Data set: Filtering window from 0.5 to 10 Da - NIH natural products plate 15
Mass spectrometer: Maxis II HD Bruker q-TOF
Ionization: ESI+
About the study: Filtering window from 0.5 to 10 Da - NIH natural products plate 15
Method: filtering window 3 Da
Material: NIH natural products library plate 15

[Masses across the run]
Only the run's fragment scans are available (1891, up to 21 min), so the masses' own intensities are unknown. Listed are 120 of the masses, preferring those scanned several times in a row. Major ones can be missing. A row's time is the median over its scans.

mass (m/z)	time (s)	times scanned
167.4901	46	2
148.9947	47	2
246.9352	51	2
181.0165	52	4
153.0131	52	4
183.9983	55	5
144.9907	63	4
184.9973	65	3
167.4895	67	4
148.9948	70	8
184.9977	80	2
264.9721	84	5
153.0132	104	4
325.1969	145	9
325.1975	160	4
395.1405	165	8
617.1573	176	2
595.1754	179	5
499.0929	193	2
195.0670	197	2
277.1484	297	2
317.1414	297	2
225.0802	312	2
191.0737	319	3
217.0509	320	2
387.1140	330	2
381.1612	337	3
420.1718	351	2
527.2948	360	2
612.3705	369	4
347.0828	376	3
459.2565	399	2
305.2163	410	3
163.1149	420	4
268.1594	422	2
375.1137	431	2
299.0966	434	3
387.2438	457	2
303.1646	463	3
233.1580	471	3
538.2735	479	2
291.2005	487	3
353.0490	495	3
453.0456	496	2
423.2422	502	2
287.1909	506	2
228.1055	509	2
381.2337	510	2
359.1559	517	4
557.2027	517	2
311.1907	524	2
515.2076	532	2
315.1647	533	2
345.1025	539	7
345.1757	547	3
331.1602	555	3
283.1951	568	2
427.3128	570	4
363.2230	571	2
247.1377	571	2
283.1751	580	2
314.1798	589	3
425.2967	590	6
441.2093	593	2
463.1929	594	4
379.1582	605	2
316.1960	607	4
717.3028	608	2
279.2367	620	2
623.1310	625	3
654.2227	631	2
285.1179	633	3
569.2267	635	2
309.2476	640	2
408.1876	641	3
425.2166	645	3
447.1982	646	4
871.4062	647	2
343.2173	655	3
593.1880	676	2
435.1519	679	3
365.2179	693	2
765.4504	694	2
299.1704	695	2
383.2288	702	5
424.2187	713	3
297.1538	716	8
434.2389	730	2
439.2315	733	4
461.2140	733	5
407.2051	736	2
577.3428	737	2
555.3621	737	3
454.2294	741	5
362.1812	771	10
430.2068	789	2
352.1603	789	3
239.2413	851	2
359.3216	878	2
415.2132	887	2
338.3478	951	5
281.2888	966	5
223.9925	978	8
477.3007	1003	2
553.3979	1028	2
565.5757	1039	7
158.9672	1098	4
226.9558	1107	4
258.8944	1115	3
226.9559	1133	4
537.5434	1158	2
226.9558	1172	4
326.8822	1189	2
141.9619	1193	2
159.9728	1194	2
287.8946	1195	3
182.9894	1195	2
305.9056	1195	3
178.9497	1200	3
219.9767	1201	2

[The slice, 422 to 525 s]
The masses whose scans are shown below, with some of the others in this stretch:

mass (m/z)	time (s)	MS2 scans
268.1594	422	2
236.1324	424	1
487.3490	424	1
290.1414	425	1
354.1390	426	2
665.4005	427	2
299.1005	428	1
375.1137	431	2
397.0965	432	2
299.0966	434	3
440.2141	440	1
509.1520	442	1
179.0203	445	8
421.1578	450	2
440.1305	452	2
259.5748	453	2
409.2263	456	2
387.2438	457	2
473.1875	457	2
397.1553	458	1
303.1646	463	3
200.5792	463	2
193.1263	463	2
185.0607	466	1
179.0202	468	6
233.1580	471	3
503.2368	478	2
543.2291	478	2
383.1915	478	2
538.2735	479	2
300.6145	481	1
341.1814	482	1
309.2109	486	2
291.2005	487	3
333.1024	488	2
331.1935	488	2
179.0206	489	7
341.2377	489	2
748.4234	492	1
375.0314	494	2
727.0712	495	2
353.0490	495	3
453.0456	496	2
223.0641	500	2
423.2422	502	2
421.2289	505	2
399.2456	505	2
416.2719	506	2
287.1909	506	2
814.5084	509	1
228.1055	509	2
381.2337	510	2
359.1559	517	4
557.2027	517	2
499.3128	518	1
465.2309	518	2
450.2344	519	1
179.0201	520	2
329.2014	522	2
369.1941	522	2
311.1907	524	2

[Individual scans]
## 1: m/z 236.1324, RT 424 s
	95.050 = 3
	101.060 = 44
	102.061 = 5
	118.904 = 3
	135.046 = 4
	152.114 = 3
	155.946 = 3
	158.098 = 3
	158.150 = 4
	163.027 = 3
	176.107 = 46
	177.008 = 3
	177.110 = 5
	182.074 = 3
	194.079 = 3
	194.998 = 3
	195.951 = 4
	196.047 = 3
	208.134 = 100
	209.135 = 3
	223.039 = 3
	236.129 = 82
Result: Tentative composition C13H18NO3+.
Annotated peaks: 101.060 C5H9O2+ | 176.107 C11H14NO+ | 208.134 C12H18NO2+ | 236.129 C13H18NO3+ precursor

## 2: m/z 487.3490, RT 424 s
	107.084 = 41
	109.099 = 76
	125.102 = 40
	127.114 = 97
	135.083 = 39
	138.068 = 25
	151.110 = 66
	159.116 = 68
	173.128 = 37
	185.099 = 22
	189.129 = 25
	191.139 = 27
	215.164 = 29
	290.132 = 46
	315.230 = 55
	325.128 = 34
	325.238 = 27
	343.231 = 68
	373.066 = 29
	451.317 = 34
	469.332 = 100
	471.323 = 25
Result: Tentative composition C30H47O5+. This scan alone may not settle the call.

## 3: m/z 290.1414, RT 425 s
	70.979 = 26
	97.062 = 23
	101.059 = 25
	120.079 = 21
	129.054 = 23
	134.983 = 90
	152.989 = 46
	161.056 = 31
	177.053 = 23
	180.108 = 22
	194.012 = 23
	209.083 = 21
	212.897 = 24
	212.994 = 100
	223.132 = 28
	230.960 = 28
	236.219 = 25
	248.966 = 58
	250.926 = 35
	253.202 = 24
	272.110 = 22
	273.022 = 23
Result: No confident formula. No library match.

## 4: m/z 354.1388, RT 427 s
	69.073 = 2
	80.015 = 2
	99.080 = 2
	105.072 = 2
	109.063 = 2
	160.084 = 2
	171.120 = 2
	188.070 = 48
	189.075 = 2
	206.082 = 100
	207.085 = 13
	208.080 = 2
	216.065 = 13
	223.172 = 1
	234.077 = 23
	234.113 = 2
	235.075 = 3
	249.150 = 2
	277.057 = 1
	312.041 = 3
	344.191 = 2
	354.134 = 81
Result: The ion is C20H20NO5+. Class: Isoquinolines and derivatives.
Annotated peaks: 188.070 C11H10NO2+ | 206.082 C11H12NO3+ | 216.065 C12H10NO3+ | 234.077 C12H12NO4+ | 354.134 C20H20NO5+ precursor

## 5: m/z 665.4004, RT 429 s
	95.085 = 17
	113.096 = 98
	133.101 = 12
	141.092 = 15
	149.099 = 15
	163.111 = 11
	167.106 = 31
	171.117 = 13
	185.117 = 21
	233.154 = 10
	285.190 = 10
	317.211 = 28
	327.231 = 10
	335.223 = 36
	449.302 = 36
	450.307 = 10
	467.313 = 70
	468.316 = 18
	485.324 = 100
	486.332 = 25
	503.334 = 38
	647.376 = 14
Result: Small ions: 95.085 C7H11+. No confident formula. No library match.

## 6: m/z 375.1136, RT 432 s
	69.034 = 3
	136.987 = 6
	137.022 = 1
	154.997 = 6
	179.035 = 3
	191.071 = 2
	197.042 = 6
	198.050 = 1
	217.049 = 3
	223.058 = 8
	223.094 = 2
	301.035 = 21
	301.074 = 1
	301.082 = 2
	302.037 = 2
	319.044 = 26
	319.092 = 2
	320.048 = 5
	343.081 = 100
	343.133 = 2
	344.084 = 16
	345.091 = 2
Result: [M+H]+ of C19H18O8; best candidate, uncertain: penifupyrone, COC(=O)c1cc(OC)cc(OC)c1C(=O)c1coc2c1OC(C)CC2=O. Class: Organooxygen compounds.
Candidates for C19H18O8 [M+H]+, with the chance of each: penifupyrone, COC(=O)c1cc(OC)cc(OC)c1C(=O)c1coc2c1OC(C)CC2=O (56%) | Pinophilone B, COC(=O)c1cc(OC)cc(OC)c1C(=O)c1coc2c(c1=O)OC(C)C2 (8%) | CC=Cc1cc(O)c(C(=O)c2c(OC)cc(OC)cc2C(=O)OC)c(=O)o1 (5%) | other (31%)
Annotated peaks: 301.035 C15H9O7+ | 319.044 C15H11O8+ | 343.081 C18H15O7+

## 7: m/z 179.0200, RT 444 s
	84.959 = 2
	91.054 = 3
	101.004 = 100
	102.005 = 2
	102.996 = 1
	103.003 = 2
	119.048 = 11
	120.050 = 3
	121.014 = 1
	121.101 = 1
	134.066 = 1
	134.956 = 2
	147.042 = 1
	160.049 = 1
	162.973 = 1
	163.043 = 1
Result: The ion is C4H12NaO2S2+.
Annotated peaks: 101.004 C2H6NaOS+

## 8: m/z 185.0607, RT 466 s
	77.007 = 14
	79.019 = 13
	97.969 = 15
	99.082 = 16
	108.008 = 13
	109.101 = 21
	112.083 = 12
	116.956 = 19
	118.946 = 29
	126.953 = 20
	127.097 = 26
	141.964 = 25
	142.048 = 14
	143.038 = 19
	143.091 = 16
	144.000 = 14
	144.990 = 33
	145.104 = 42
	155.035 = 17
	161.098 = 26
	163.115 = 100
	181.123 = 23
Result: Small ions: 79.019 C5H3O+. No confident formula. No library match.

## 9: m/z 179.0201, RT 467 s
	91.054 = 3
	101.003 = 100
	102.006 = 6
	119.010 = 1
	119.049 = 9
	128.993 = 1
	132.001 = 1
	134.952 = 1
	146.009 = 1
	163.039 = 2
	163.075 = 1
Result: The ion is C4H12NaO2S2+.
Annotated peaks: 101.003 C2H6NaOS+

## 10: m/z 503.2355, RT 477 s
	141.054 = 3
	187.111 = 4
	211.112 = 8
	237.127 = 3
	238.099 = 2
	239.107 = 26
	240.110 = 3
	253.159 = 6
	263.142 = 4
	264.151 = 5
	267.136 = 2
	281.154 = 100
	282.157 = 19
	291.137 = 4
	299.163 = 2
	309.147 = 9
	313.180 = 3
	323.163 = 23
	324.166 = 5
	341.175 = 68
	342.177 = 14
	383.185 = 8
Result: [M+H-H2O]+ of C27H36O10, probably COC(=O)C1(C)C(OC(C)=O)CC(OC(C)=O)C2(C)c3c(O)cc(C(C)C)cc3C(O)C(OC(C)=O)C12. Class: Prenol lipids.
Candidates for C27H36O10 [M+H-H2O]+, with the chance of each: COC(=O)C1(C)C(OC(C)=O)CC(OC(C)=O)C2(C)c3c(O)cc(C(C)C)cc3C(O)C(OC(C)=O)C12 (84%) | other (16%)
Annotated peaks: 187.111 C13H15O+ | 211.112 C15H15O+ | 239.107 C16H15O2+ | 253.159 C18H21O+ | 263.142 C19H19O+ | 281.154 C19H21O2+ | 291.137 C20H19O2+ | 309.147 C20H21O3+ | 323.163 C21H23O3+ | 341.175 C21H25O4+ | 383.185 C23H27O5+

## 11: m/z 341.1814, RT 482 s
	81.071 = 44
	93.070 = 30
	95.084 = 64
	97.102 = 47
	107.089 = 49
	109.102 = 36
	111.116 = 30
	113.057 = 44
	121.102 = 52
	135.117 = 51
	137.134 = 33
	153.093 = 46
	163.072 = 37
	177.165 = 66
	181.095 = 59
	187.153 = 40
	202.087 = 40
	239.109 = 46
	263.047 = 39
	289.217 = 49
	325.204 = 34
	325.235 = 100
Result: Small ions: 135.117 C10H15+, 121.102 C9H13+, 111.116 C8H15+, 109.102 C8H13+, 97.102 C7H13+, 93.070 C7H9+, 81.071 C6H9+. No confident formula. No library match.

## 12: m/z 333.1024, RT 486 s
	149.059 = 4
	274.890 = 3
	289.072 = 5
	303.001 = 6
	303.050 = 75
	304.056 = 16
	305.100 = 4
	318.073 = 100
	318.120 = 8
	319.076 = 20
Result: Formula candidates: C18H21O2S2+ 0.09. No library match.

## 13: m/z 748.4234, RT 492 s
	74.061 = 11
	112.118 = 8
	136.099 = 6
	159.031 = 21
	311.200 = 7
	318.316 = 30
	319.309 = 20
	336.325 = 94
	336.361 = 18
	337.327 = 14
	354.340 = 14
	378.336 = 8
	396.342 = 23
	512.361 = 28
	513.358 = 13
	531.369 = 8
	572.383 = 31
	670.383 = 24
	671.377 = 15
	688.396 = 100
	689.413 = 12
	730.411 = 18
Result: Mass differences fit H2O to 730.411, C2H4O2 to 688.396. Small ions: 74.061 C3H8NO+. No confident formula. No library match.

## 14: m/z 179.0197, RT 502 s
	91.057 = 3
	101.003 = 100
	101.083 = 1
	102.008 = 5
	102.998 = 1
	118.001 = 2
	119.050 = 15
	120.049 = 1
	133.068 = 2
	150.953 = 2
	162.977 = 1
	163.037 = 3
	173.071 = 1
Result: The ion is C4H12NaO2S2+.
Annotated peaks: 101.003 C2H6NaOS+

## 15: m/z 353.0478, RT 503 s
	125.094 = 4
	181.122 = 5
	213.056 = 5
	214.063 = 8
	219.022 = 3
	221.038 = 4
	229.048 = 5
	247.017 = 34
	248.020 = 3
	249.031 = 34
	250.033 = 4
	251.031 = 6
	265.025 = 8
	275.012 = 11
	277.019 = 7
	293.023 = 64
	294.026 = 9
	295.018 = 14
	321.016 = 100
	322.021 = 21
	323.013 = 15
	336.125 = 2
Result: Ion C16H14ClO7+, likely [M+H]+ of C16H13ClO7; structure open.
Candidates for C16H13ClO7 [M+H]+, with the chance of each: Chloromonilinic acid B, COC(=O)Cc1c(C(Cl)=CC(=O)O)oc2cc(C)cc(O)c2c1=O (18%) | other (82%)
Annotated peaks: 213.056 C13H9O3+ | 229.048 C13H9O4+ | 247.017 C13H8ClO3+ | 249.031 C13H10ClO3+ | 265.025 C13H10ClO4+ | 275.012 C14H8ClO4+ | 293.023 C14H10ClO5+ | 321.016 C15H10ClO6+

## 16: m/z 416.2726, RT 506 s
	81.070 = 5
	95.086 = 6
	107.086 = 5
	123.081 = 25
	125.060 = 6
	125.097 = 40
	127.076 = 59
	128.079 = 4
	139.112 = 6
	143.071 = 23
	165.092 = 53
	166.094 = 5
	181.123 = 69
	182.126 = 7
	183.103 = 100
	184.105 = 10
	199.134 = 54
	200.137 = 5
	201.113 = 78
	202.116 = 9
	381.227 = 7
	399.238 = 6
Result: Small ions: 107.086 C8H11+, 95.086 C7H11+, 81.070 C6H9+. No confident formula. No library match.

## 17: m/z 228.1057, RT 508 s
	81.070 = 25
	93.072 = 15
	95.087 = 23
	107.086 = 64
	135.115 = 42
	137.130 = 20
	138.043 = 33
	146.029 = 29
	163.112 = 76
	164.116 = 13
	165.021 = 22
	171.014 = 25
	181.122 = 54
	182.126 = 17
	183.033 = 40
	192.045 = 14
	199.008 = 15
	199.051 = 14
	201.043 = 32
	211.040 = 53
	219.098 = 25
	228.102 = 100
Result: Small ions: 107.086 C8H11+, 95.087 C7H11+, 81.070 C6H9+. Formula candidates: C11H18NO2S+ 0.09. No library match.

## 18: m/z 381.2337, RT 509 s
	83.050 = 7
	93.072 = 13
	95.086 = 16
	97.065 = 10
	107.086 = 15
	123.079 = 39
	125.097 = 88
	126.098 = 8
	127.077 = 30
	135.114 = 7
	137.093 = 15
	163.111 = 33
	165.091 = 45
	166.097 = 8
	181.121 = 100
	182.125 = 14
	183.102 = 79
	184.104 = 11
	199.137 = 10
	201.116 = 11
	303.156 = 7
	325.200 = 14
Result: Small ions: 127.077 C7H11O2+, 125.097 C8H13O+, 107.086 C8H11+, 95.086 C7H11+, 83.050 C5H7O+. No confident formula. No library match.

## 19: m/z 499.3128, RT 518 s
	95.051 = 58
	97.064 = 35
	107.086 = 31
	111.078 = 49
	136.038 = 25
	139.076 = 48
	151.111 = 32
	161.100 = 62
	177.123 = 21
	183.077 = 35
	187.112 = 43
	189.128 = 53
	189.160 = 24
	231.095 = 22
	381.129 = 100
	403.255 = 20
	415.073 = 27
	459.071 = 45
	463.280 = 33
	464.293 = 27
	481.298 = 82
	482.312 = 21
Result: The ion is C30H43O6+. This scan alone may not settle the call. Some main peaks are unassigned, so the spectrum may be mixed.

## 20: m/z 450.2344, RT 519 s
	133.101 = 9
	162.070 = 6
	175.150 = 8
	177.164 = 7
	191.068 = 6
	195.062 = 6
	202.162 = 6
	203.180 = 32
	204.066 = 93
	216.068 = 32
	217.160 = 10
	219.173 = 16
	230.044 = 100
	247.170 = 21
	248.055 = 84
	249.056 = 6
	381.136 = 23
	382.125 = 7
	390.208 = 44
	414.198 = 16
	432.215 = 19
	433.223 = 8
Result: Small ions: 133.101 C10H13+. Formula candidates: C24H36NO5S+ 0.23. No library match.

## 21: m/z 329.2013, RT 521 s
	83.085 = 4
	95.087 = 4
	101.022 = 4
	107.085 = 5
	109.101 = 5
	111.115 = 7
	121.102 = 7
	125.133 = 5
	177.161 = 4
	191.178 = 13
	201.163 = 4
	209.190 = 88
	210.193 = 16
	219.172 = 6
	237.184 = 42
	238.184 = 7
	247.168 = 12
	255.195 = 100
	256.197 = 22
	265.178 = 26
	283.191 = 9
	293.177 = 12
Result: Mass differences fit 2 H2O to 293.177. Small ions: 125.133 C9H17+, 121.102 C9H13+. No confident formula. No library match.

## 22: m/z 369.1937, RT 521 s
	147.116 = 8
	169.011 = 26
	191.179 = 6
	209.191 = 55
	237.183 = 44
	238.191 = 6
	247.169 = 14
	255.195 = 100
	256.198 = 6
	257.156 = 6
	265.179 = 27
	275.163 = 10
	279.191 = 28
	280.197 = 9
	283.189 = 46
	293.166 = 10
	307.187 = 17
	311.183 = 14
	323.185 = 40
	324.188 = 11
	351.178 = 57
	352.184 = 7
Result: [M+Na]+ of C17H30O7; a weak lead is 3-Hydroxytetradecane-1,3,4-tricarboxylate, CCCCCCCCCCC(C(=O)O)C(O)(CCC(=O)O)C(=O)O or something close to it. Class: Carboxylic acids and derivatives.
Candidates for C17H30O7 [M+Na]+, with the chance of each: 3-Hydroxytetradecane-1,3,4-tricarboxylate, CCCCCCCCCCC(C(=O)O)C(O)(CCC(=O)O)C(=O)O (44%) | 2-hydroxytetradecane-1,2,3-tricarboxylic acid, CCCCCCCCCCCC(C(=O)O)C(O)(CC(=O)O)C(=O)O (13%) | 2,3-dihydroxy-2-tridecanoylbutanedioic acid, CCCCCCCCCCCCC(=O)C(O)(C(=O)O)C(O)C(=O)O (6%) | 2-hydroxy-2-(2-oxo-2-undecoxyethyl)butanedioic acid, CCCCCCCCCCCOC(=O)CC(O)(CC(=O)O)C(=O)O (4%) | 1-dodecoxyethane-1,1,2-tricarboxylic acid, CCCCCCCCCCCCOC(CC(=O)O)(C(=O)O)C(=O)O (3%) | other (30%)
Annotated peaks: 169.011 C5H6NaO5+ | 209.191 C14H25O+ | 237.183 C13H26NaO2+ | 283.189 C14H28NaO4+ | 307.187 C16H28NaO4+ | 311.183 C15H28NaO5+ | 323.185 C16H28NaO5+ | 351.178 C17H28NaO6+

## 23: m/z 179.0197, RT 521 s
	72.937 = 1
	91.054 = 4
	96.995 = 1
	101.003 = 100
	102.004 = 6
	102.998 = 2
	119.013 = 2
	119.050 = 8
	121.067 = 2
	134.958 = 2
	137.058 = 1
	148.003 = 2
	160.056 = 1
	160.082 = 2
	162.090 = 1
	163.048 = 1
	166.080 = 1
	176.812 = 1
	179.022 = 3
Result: The ion is C4H12NaO2S2+.
Annotated peaks: 101.003 C2H6NaOS+

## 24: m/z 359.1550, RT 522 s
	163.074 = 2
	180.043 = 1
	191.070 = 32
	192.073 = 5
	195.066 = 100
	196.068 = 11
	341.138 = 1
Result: [M+H]+ of C20H22O6; a weak lead is COc1cc(OC)c(C(=O)C=Cc2ccc(OC)c(OC)c2)c(OC)c1 or something close to it.
Annotated peaks: 191.070 C11H11O3+ | 195.066 C10H11O4+

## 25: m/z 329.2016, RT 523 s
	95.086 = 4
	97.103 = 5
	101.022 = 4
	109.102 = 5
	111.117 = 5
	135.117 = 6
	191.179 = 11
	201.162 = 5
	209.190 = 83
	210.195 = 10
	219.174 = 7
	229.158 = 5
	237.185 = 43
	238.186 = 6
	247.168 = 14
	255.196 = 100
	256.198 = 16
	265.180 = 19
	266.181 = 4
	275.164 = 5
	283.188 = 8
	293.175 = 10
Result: Comes out with scan 22, and the two masses fit one molecule, C17H30O7, as [M+Na]+ there and [M+H-H2O]+ here. From this scan alone: Small ions: 135.117 C10H15+, 109.102 C8H13+. No confident formula. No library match.

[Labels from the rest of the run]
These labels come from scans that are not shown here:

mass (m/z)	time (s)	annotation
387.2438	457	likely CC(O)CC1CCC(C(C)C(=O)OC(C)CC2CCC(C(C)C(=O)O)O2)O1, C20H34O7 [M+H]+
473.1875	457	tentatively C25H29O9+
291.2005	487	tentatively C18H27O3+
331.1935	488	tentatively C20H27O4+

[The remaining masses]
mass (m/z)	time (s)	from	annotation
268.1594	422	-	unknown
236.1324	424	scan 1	tentatively C13H18NO3+
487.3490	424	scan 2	tentatively C30H47O5+
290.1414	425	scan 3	unknown
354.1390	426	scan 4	C20H20NO5+
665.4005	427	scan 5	unknown
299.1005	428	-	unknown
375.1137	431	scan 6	tentatively penifupyrone, C19H18O8 [M+H]+
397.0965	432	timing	probably [M+Na]+ of the molecule that gives 375.1137 (tentatively penifupyrone)
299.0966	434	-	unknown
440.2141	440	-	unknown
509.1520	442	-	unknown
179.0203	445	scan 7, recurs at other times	C4H12NaO2S2+ (perhaps background, or a peak's tail)
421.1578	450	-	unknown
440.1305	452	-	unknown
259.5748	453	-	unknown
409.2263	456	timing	probably [M+Na]+ of the molecule that gives 387.2438 (C20H34O7)
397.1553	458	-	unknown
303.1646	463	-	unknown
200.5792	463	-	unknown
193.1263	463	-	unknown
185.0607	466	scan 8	unknown
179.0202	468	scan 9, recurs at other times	C4H12NaO2S2+ (perhaps background, or a peak's tail)
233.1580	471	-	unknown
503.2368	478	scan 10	likely COC(=O)C1(C)C(OC(C)=O)CC(OC(C)=O)C2(C)c3c(O)cc(C(C)C)cc3C(O)C(OC(C)=O)C12, C27H36O10 [M+H-H2O]+
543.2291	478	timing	probably [M+Na]+ of the molecule that gives 503.2368 (C27H36O10)
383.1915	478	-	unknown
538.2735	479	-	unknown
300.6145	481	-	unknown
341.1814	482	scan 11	unknown
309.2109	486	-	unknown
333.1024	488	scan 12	unknown
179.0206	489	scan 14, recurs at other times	C4H12NaO2S2+ (perhaps background, or a peak's tail)
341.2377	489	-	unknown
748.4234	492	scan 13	unknown
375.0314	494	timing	probably [M+Na]+ of the molecule that gives 353.0490 (C16H13ClO7)
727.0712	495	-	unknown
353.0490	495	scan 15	probably C16H13ClO7 [M+H]+
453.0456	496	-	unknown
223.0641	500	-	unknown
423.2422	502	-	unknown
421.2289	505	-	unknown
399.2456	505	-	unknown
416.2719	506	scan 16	unknown
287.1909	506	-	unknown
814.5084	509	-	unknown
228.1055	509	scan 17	unknown
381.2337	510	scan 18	unknown
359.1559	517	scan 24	tentatively COc1cc(OC)c(C(=O)C=Cc2ccc(OC)c(OC)c2)c(OC)c1 or an isomer, C20H22O6 [M+H]+
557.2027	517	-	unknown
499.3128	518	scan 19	probably C30H43O6+ (the spectrum may be mixed)
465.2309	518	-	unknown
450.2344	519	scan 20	unknown
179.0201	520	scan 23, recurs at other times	C4H12NaO2S2+ (perhaps background, or a peak's tail)
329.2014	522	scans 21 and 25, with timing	probably [M+H-H2O]+ of the molecule that gives 369.1941 (tentatively 3-Hydroxytetradecane-1,3,4-tricarboxylate or an isomer)
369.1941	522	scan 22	tentatively 3-Hydroxytetradecane-1,3,4-tricarboxylate or an isomer, C17H30O7 [M+Na]+
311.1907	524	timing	probably [M+H-2H2O]+ of the molecule that gives 369.1941 (tentatively 3-Hydroxytetradecane-1,3,4-tricarboxylate or an isomer)

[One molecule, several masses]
- At 431 s, 2 masses probably come from one molecule, tentatively penifupyrone (C19H18O8): 375.1137 [M+H]+ and 397.0965 [M+Na]+.
- At 457 s, 2 masses probably come from one molecule, likely CC(O)CC1CCC(C(C)C(=O)OC(C)CC2CCC(C(C)C(=O)O)O2)O1 (C20H34O7): 387.2438 [M+H]+ and 409.2263 [M+Na]+.
- At 478 s, 2 masses probably come from one molecule, likely COC(=O)C1(C)C(OC(C)=O)CC(OC(C)=O)C2(C)c3c(O)cc(C(C)C)cc3C(O)C(OC(C)=O)C12 (C27H36O10): 503.2368 [M+H-H2O]+ and 543.2291 [M+Na]+.
- At 495 s, 2 masses probably come from one molecule, C16H13ClO7: 353.0490 [M+H]+ and 375.0314 [M+Na]+.
- At 522 s, 3 masses probably come from one molecule, tentatively 3-Hydroxytetradecane-1,3,4-tricarboxylate or an isomer (C17H30O7): 369.1941 [M+Na]+, 329.2014 [M+H-H2O]+ and 311.1907 [M+H-2H2O]+.